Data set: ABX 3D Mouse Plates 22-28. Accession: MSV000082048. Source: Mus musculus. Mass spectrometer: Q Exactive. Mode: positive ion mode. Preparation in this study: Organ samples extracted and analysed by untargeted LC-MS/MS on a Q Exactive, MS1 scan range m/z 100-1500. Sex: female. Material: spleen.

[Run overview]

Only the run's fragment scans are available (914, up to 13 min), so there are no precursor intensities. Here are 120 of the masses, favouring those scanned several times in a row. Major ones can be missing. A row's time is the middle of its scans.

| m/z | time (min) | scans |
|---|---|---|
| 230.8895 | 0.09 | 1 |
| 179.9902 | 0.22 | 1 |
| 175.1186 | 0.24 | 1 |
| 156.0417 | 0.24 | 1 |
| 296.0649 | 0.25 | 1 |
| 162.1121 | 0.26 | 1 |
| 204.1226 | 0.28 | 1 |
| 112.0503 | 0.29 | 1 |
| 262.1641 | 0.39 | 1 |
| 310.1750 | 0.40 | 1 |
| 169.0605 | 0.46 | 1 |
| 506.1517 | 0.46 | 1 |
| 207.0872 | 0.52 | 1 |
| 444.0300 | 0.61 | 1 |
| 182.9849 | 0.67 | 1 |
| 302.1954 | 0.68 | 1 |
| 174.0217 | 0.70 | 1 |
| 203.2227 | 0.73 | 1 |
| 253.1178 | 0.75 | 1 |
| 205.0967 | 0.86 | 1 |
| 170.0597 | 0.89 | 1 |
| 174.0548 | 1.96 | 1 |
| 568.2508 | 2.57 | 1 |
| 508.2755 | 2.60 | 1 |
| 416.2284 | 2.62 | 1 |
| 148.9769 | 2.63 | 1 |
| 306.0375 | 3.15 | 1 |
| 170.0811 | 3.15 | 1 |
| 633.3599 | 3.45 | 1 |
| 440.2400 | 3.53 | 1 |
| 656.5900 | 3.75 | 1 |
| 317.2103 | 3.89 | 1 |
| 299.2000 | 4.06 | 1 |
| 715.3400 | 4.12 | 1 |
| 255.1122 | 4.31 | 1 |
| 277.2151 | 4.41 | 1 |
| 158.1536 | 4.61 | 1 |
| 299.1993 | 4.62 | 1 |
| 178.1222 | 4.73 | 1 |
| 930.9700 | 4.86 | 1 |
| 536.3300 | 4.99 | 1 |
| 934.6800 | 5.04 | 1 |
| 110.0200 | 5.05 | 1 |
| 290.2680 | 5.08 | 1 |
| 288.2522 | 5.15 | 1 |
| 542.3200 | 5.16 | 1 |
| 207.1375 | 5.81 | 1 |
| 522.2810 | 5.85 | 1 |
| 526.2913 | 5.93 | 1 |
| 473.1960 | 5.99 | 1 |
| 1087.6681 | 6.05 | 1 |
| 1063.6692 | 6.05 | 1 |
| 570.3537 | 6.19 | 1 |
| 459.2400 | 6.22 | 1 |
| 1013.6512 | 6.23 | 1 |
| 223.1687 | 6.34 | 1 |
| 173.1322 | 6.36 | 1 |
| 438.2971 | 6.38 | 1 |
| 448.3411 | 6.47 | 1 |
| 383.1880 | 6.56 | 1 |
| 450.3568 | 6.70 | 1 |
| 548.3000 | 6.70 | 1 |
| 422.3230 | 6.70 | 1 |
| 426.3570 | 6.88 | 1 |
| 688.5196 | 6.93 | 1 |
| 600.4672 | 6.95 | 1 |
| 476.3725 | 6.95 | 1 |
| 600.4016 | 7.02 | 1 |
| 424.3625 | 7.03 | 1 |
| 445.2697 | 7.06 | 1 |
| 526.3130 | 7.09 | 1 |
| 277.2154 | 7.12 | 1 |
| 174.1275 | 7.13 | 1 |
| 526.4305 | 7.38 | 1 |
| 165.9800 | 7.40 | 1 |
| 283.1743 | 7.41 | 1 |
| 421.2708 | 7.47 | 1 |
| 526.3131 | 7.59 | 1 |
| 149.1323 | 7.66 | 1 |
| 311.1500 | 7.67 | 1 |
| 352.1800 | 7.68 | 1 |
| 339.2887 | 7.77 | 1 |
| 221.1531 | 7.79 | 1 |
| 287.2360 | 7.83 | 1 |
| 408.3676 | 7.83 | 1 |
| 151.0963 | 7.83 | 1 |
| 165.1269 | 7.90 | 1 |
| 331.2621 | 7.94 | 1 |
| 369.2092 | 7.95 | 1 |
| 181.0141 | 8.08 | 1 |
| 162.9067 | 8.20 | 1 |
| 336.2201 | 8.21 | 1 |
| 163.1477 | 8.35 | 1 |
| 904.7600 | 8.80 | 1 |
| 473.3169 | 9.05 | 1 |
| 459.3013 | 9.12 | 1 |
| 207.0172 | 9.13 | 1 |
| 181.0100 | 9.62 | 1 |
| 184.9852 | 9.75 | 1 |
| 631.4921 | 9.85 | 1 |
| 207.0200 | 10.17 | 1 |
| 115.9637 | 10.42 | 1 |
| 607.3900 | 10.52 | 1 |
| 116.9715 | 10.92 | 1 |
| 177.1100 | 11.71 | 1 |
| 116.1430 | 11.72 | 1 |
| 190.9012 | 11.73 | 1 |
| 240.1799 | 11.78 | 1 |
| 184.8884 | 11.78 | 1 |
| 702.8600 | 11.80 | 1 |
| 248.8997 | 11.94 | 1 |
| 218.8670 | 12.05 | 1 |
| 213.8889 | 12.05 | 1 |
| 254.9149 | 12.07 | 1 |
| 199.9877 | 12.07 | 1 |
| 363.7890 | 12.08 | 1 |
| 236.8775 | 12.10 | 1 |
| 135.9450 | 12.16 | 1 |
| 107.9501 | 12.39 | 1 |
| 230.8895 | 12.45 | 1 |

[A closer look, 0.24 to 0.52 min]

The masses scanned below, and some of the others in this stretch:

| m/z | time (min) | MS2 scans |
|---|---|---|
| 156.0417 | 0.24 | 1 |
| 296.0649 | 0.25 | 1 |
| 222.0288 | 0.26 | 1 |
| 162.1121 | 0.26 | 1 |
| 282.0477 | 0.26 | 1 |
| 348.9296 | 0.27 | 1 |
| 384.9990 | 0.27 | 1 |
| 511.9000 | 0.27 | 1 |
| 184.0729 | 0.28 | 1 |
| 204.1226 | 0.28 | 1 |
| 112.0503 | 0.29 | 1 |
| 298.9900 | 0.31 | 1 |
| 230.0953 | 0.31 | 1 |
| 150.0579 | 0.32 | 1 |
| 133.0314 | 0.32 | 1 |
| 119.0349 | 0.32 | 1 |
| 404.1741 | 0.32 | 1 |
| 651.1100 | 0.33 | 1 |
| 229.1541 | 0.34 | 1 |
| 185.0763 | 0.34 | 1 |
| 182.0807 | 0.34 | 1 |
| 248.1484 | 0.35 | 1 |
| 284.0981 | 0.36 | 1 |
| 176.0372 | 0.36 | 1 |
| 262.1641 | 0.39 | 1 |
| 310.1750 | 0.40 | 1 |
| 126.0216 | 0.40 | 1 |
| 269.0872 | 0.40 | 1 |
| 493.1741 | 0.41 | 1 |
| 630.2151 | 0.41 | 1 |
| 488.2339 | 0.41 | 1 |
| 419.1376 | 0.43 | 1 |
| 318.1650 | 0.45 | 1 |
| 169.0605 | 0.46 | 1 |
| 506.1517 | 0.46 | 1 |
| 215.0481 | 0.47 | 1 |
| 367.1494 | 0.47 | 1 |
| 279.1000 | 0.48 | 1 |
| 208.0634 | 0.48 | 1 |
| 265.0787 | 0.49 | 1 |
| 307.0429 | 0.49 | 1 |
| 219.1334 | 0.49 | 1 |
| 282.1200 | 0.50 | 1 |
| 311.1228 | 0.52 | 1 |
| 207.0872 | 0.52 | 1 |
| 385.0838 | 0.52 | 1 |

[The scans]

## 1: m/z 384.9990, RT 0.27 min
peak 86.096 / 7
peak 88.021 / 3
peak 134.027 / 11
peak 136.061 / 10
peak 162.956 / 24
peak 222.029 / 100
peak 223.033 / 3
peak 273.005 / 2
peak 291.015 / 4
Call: By mass alone: 136.061 C5H6N5+, 86.096 C5H12N+. No formula scored well. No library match.

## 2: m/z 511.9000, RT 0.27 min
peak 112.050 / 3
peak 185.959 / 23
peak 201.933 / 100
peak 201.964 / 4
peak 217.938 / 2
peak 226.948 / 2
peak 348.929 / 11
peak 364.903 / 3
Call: Reads as inorganic or metal-containing ion. Confidence 0.80.

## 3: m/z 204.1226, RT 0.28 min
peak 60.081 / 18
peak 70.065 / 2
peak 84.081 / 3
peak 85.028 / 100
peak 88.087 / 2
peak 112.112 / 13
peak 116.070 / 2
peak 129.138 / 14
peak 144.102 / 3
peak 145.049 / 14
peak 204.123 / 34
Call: Tentatively Acetylcarnitine, CC(=O)OC(CC(=O)O)C[N+](C)(C)C or a related isomer (C9H18NO4, [M]+). Confidence 0.70.
Peaks: 60.081 = C3H10N+; 85.028 = C4H5O2+; 112.112 = C7H14N+ loss of C2H4O4; 145.049 = C6H9O4+ loss of C3H9N; 204.123 = C9H18NO4+ precursor

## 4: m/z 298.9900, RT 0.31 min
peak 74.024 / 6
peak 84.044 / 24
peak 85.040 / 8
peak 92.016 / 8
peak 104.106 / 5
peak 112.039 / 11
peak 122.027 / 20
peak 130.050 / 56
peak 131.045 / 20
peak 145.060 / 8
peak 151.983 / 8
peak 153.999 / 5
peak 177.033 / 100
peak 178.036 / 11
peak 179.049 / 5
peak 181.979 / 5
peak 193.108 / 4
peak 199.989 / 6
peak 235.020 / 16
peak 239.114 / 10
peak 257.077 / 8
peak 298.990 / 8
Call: By mass alone: 85.040 C3H5N2O+, 84.044 C4H6NO+, 74.024 C2H4NO2+. Possible markers: 84.044 (glutamate or glutamine fragment). No formula scored well. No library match.

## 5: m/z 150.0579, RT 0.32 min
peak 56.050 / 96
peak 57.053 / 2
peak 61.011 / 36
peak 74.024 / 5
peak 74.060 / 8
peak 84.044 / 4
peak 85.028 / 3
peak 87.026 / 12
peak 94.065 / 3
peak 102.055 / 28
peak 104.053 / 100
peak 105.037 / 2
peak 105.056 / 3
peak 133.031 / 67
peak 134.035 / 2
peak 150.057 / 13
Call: [M+H]+ of Methionine (C5H11NO2S); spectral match. CSCCC(N)C(=O)O.
Peaks: 56.050 = C3H6N+ loss of C2H6O2S; 61.011 = C2H5S+ loss of C3H7NO2; 74.024 = C2H4NO2+ loss of C3H8S; 74.060 = C3H8NO+ loss of C2H4OS; 84.044 = C4H6NO+; 85.028 = C4H5O2+; 87.026 = C4H7S+ loss of CH5NO2; 102.055 = C4H8NO2+ loss of CH4S; 104.053 = C4H10NS+ loss of CH2O2; 105.037 = C4H9OS+ loss of CH3NO; 133.031 = C5H9O2S+ loss of NH3; 150.057 = C5H12NO2S+ precursor

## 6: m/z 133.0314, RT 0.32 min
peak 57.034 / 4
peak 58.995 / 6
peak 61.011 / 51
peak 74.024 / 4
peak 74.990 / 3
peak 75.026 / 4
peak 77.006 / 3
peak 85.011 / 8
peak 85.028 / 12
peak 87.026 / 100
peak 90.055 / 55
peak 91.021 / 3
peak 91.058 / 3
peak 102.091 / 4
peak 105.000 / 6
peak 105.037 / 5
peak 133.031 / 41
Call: Elutes with scan 5, and the two masses fit one molecule, C5H11NO2S, as [M+H]+ there and [M+H-NH3]+ here. From this scan alone: Tentatively 3-methylsulfanyloxolan-2-one, CSC1CCOC1=O (C5H8O2S, [M+H]+). Confidence 0.56.
Candidates for C5H8O2S [M+H]+, with the chance of each: 3-methylsulfanyloxolan-2-one, CSC1CCOC1=O, p=56%; not listed, p=44%
Peaks: 57.034 = C3H5O+ loss of C2H4OS; 58.995 = C2H3S+ loss of C3H6O2; 61.011 = C2H5S+ loss of C3H4O2; 75.026 = C3H7S+ loss of C2H2O2; 85.011 = C4H5S+ loss of CH4O2; 85.028 = C4H5O2+ loss of CH4S; 87.026 = C4H7S+ loss of CH2O2; 105.000 = C3H5O2S+ loss of C2H4; 105.037 = C4H9OS+ loss of CO; 133.031 = C5H9O2S+ precursor

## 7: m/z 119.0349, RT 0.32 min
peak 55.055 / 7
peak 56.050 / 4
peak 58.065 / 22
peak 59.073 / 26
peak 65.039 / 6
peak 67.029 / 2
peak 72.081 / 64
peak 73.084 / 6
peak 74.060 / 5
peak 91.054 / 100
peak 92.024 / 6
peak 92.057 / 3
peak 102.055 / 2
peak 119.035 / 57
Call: Ion formula C5H3N4+; adduct and structure open. Another ion of the same compound would help confirm this.

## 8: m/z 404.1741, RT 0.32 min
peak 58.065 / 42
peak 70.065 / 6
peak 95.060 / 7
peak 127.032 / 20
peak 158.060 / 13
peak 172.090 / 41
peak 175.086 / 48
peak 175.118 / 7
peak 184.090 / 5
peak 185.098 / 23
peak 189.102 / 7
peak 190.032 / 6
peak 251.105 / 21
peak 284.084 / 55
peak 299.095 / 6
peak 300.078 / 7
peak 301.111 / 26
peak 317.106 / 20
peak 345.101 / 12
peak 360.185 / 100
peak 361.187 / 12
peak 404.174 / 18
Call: Losses from the precursor: CO2 to 360.185, C3H9N to 345.101. By mass alone: 95.060 C5H7N2+, 70.065 C4H8N+, 58.065 C3H8N+. Tentative formulas, best first: C19H26N5O3S+ 0.32. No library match.

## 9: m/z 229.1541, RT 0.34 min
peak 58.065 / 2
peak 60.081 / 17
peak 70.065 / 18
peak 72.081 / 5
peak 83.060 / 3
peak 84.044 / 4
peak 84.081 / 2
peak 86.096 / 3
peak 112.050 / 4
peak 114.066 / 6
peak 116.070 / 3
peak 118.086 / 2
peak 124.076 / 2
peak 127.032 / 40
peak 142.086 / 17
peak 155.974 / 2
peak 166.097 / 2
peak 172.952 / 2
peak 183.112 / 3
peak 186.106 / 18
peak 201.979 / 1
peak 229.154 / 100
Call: Ion formula probably C11H21N2O3+.

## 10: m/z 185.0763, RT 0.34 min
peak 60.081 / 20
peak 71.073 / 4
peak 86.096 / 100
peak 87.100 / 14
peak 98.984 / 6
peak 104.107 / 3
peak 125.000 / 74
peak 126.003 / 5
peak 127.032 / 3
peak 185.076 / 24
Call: Best structure, with high confidence: Phosphocholine, C[N+](C)(C)CCOP(=O)([O-])O (C5H15NO4P, [M]+). What was isolated is the M+1 isotope of that ion. Confidence 0.90.

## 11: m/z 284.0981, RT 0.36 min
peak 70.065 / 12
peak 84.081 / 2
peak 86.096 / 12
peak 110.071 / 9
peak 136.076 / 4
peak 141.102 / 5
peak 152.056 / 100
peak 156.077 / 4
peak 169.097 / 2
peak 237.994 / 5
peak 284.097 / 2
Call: Tentatively Guanosine, Nc1nc2c(ncn2C2OC(CO)C(O)C2O)c(=O)[nH]1 (C10H13N5O5, [M+H]+). Confidence 0.66. Likely class: Purine nucleosides.
Candidates for C10H13N5O5 [M+H]+, with the chance of each: Guanosine, Nc1nc2c(ncn2C2OC(CO)C(O)C2O)c(=O)[nH]1, p=66%; not listed, p=34%
Peaks: 70.065 = C4H8N+; 110.071 = C5H8N3+; 141.102 = C7H13N2O+; 152.056 = C5H6N5O+; 284.097 = C10H14N5O5+ precursor

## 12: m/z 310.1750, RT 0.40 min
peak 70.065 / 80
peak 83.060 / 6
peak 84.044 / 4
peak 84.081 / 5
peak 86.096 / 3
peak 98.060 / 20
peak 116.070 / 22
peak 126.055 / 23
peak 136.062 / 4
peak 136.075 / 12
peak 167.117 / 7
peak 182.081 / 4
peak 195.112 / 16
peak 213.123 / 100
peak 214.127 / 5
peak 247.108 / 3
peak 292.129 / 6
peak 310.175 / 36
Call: Likely Pro-Pro-Pro, O=C(O)C1CCCN1C(=O)C1CCCN1C(=O)C1CCCN1 or a close isomer (C15H23N3O4, [M+H]+). Confidence 0.78. Likely class: Polypeptides.
Peaks: 70.065 = C4H8N+; 83.060 = C4H7N2+; 84.081 = C5H10N+; 98.060 = C5H8NO+; 116.070 = C5H10NO2+; 126.055 = C6H8NO2+; 136.075 = C8H10NO+; 167.117 = C9H15N2O+; 195.112 = C10H15N2O2+; 213.123 = C10H17N2O3+ loss of C5H7NO; 310.175 = C15H24N3O4+ precursor

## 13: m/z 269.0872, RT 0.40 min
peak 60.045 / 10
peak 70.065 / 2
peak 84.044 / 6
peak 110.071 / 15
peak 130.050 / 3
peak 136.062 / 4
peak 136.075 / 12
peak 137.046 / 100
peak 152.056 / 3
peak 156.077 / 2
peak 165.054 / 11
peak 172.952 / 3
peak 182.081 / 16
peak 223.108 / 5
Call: Likely Inosine, O=c1nc[nH]c2c1ncn2C1OC(CO)C(O)C1O (C10H12N4O5, [M+H]+). Confidence 0.75. Likely class: Purine nucleosides.
Candidates for C10H12N4O5 [M+H]+, with the chance of each: Inosine, O=c1nc[nH]c2c1ncn2C1OC(CO)C(O)C1O, p=75%; Allopurinol riboside, OCC1OC(n2ncc3c(O)ncnc32)C(O)C1O, p=4%; not listed, p=21%
Peaks: 60.045 = C2H6NO+; 84.044 = C4H6NO+; 110.071 = C5H8N3+; 136.075 = C8H10NO+; 137.046 = C5H5N4O+ (piece *n1cnc2c(=O)nc[nH]c21); 182.081 = C9H12NO3+ loss of CHN3O2

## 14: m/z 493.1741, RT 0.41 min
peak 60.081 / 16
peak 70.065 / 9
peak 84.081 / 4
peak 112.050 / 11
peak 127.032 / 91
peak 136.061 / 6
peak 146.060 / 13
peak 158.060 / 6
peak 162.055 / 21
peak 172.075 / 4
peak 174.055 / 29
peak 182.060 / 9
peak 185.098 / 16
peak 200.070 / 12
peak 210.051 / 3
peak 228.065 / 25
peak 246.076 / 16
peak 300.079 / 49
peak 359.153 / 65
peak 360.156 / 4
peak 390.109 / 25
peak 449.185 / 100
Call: Losses from the precursor: CO2 to 449.185. By mass alone: 136.061 C5H6N5+, 112.050 C4H6N3O+, 70.065 C4H8N+, 60.081 C3H10N+. Tentative formulas, best first: C22H29N4O7S+ 0.22. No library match.

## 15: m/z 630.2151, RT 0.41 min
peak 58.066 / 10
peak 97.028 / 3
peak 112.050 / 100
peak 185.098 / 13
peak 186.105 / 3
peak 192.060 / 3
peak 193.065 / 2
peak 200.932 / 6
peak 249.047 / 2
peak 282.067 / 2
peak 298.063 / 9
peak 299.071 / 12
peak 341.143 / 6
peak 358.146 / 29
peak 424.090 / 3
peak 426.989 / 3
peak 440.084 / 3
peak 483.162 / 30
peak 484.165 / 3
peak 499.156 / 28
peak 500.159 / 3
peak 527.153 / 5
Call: By mass alone: 112.050 C4H6N3O+, 58.066 C3H8N+. No formula scored well. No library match.

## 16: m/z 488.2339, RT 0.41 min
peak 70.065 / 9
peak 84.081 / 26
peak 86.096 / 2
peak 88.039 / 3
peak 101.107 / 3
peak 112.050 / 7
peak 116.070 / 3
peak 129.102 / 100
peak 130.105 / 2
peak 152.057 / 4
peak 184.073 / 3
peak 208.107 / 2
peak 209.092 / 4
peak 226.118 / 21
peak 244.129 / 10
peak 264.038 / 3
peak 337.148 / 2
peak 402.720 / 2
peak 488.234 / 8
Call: Likely Ac-SDKP, CC(=O)NC(CO)C(=O)NC(CC(=O)O)C(=O)NC(CCCCN)C(=O)N1CCCC1C(=O)O or a close isomer (C20H33N5O9, [M+H]+). Confidence 0.71.
Peaks: 70.065 = C4H8N+; 84.081 = C5H10N+; 112.050 = C4H6N3O+; 129.102 = C6H13N2O+; 226.118 = C10H16N3O3+; 244.129 = C10H18N3O4+; 488.234 = C20H34N5O9+ precursor

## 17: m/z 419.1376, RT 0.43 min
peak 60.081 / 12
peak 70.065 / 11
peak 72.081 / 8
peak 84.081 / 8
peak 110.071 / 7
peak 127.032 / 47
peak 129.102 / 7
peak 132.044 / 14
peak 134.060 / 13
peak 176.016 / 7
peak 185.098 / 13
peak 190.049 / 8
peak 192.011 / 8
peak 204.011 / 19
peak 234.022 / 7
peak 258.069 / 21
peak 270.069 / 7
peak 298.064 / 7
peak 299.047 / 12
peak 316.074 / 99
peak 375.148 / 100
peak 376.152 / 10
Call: Losses from the precursor: CO2 to 375.148. Tentative formulas, best first: C19H23N4O5S+ 0.64. If right, neutral C19H22N4O5S, [M+H]+. If C19H23N4O5S+: assigned ions: 375.148 C18H23N4O3S+, 316.074 C15H14N3O3S+, 299.047 C15H11N2O3S+, 298.064 C15H12N3O2S+, 270.069 C14H12N3OS+, 258.069 C13H12N3OS+, 234.022 C11H8NO3S+, 204.011 C10H6NO2S+, 192.011 C9H6NO2S+, 190.049 C10H8NO3+, 176.016 C9H6NOS+, 134.060 C8H8NO+, 132.044 C8H6NO+, 129.102 C6H13N2O+, 127.032 C5H7N2S+, 110.071 C5H8N3+, 84.081 C5H10N+, 72.081 C4H10N+, 70.065 C4H8N+, 60.081 C3H10N+. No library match.

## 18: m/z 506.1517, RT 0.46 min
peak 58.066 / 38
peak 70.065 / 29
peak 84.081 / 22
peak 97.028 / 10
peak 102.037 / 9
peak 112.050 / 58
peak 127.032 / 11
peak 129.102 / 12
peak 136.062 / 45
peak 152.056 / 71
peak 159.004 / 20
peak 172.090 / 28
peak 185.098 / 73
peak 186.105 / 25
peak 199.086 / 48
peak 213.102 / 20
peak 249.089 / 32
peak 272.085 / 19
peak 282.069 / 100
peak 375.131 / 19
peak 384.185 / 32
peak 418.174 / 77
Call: By mass alone: 136.062 C5H6N5+, 129.102 C6H13N2O+, 112.050 C4H6N3O+, 97.028 C5H5O2+, 84.081 C5H10N+, 70.065 C4H8N+, 58.066 C3H8N+. Possible markers: 136.062 (protonated adenine), 84.081 (lysine or pipecolate immonium), 70.065 (proline immonium). No formula scored well. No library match.

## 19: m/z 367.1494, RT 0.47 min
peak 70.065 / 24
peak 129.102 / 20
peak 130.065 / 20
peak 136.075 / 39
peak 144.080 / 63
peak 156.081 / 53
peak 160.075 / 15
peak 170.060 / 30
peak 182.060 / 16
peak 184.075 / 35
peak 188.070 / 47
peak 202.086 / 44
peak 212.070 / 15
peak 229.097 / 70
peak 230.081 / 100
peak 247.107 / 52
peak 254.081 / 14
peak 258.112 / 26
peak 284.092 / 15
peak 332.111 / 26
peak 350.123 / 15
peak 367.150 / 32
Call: Losses from the precursor: NH3 to 350.123. Tentative formulas, best first: C17H23N2O7+ 0.92. If right, neutral C17H22N2O7, [M+H]+. If C17H23N2O7+: fragments: 350.123 C17H20NO7+, 332.111 C17H18NO6+, 284.092 C16H14NO4+, 258.112 C15H16NO3+, 254.081 C15H12NO3+, 247.107 C13H15N2O3+, 230.081 C13H12NO3+, 229.097 C13H13N2O2+, 202.086 C12H12NO2+, 188.070 C11H10NO2+, 184.075 C12H10NO+, 182.060 C12H8NO+, 170.060 C11H8NO+, 160.075 C10H10NO+, 156.081 C11H10N+, 144.080 C10H10N+, 136.075 C8H10NO+, 130.065 C9H8N+, 129.102 C6H13N2O+, 70.065 C4H8N+. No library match.

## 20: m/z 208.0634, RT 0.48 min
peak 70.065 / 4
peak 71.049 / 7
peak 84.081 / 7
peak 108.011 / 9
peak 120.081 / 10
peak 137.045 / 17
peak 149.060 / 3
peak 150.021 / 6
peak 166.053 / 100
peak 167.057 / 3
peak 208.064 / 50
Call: Ion formula probably C7H14NO4S+. Another ion of the same compound would help confirm this. Confidence 0.56.
Peaks: 71.049 = C4H7O+; 84.081 = C5H10N+; 108.011 = C2H6NO2S+; 150.021 = C4H8NO3S+ loss of C3H6O; 166.053 = C5H12NO3S+ loss of C2H2O; 208.064 = C7H14NO4S+ precursor

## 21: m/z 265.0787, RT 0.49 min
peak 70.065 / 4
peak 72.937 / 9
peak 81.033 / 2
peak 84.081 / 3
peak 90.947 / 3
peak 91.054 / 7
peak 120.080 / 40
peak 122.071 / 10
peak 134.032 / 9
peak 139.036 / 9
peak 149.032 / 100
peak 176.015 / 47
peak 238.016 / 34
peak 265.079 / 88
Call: Likely Thymidine, Cc1cn(C2CC(O)C(CO)O2)c(=O)[nH]c1=O (C10H14N2O5, [M+Na]+). Confidence 0.75.
Candidates for C10H14N2O5 [M+Na]+, with the chance of each: Thymidine, Cc1cn(C2CC(O)C(CO)O2)c(=O)[nH]c1=O, p=75%; not listed, p=25%
Peaks: 91.054 = C7H7+; 120.080 = C8H10N+; 139.036 = C5H8NaO3+; 149.032 = C5H6N2NaO2+; 265.079 = C10H14N2NaO5+ precursor

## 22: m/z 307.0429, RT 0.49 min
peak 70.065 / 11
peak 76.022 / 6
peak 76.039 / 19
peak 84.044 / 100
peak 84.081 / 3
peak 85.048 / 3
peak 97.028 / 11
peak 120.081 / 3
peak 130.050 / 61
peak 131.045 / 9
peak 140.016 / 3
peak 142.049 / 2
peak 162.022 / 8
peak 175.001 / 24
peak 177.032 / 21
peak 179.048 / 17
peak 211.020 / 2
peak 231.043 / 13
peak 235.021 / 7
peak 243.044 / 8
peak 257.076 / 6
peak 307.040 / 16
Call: Losses from the precursor: C5H8O4 to 175.001. By mass alone: 130.050 C5H8NO3+, 97.028 C5H5O2+, 84.044 C4H6NO+, 76.039 C2H6NO2+, 70.065 C4H8N+. Possible markers: 84.044 (glutamate or glutamine fragment). Tentative formulas, best first: C8H12N4O7P+ 0.41. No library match.

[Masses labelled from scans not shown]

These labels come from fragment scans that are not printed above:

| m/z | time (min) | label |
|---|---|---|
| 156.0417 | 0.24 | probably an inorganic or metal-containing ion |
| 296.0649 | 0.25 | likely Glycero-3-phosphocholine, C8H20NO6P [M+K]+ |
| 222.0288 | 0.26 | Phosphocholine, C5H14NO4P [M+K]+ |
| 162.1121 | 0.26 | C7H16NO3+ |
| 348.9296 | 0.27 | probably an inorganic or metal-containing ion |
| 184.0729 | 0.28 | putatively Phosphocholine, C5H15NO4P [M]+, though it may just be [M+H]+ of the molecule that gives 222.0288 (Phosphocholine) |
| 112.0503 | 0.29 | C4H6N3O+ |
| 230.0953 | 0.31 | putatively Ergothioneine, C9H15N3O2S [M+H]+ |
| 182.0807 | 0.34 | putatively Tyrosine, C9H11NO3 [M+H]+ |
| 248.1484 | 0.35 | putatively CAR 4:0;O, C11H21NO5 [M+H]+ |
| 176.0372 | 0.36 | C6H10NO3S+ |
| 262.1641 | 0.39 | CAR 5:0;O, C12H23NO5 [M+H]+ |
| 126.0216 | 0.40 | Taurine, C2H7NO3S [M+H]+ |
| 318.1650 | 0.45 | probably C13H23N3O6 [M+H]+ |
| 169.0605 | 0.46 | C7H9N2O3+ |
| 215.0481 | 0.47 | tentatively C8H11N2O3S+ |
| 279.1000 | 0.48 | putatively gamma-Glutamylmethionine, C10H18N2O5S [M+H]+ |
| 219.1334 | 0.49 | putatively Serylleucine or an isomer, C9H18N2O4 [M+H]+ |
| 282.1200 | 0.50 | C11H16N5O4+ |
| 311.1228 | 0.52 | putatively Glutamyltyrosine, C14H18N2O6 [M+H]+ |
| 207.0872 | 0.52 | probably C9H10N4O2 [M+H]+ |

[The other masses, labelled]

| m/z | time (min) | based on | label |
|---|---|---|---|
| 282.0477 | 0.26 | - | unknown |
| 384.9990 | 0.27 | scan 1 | unknown |
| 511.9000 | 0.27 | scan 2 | probably an inorganic or metal-containing ion |
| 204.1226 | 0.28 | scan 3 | tentatively Acetylcarnitine or an isomer, C9H18NO4 [M]+ |
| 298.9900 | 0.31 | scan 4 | unknown |
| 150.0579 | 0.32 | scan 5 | putatively Methionine, C5H11NO2S [M+H]+ |
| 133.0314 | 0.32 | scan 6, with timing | tentatively 3-methylsulfanyloxolan-2-one, C5H8O2S [M+H]+, though it may just be [M+H-NH3]+ of the molecule that gives 150.0579 (putatively Methionine) |
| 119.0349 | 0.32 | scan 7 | probably C5H3N4+ |
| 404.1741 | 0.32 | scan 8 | unknown |
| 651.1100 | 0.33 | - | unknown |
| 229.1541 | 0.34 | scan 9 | tentatively C11H21N2O3+ |
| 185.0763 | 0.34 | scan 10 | perhaps an isotope peak of C5H15NO4P+ |
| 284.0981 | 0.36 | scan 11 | tentatively Guanosine, C10H13N5O5 [M+H]+ |
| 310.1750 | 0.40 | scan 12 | likely Pro-Pro-Pro or an isomer, C15H23N3O4 [M+H]+ |
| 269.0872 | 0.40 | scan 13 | likely Inosine, C10H12N4O5 [M+H]+ |
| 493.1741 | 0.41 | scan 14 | unknown |
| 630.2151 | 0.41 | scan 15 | unknown |
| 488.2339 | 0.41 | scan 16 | likely Ac-SDKP or an isomer, C20H33N5O9 [M+H]+ |
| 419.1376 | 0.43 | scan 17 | unknown |
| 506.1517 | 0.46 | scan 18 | unknown |
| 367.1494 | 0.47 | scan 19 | unknown |
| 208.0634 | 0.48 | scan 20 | tentatively C7H14NO4S+ |
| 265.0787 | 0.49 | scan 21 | likely Thymidine, C10H14N2O5 [M+Na]+ |
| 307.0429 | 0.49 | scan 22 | unknown |
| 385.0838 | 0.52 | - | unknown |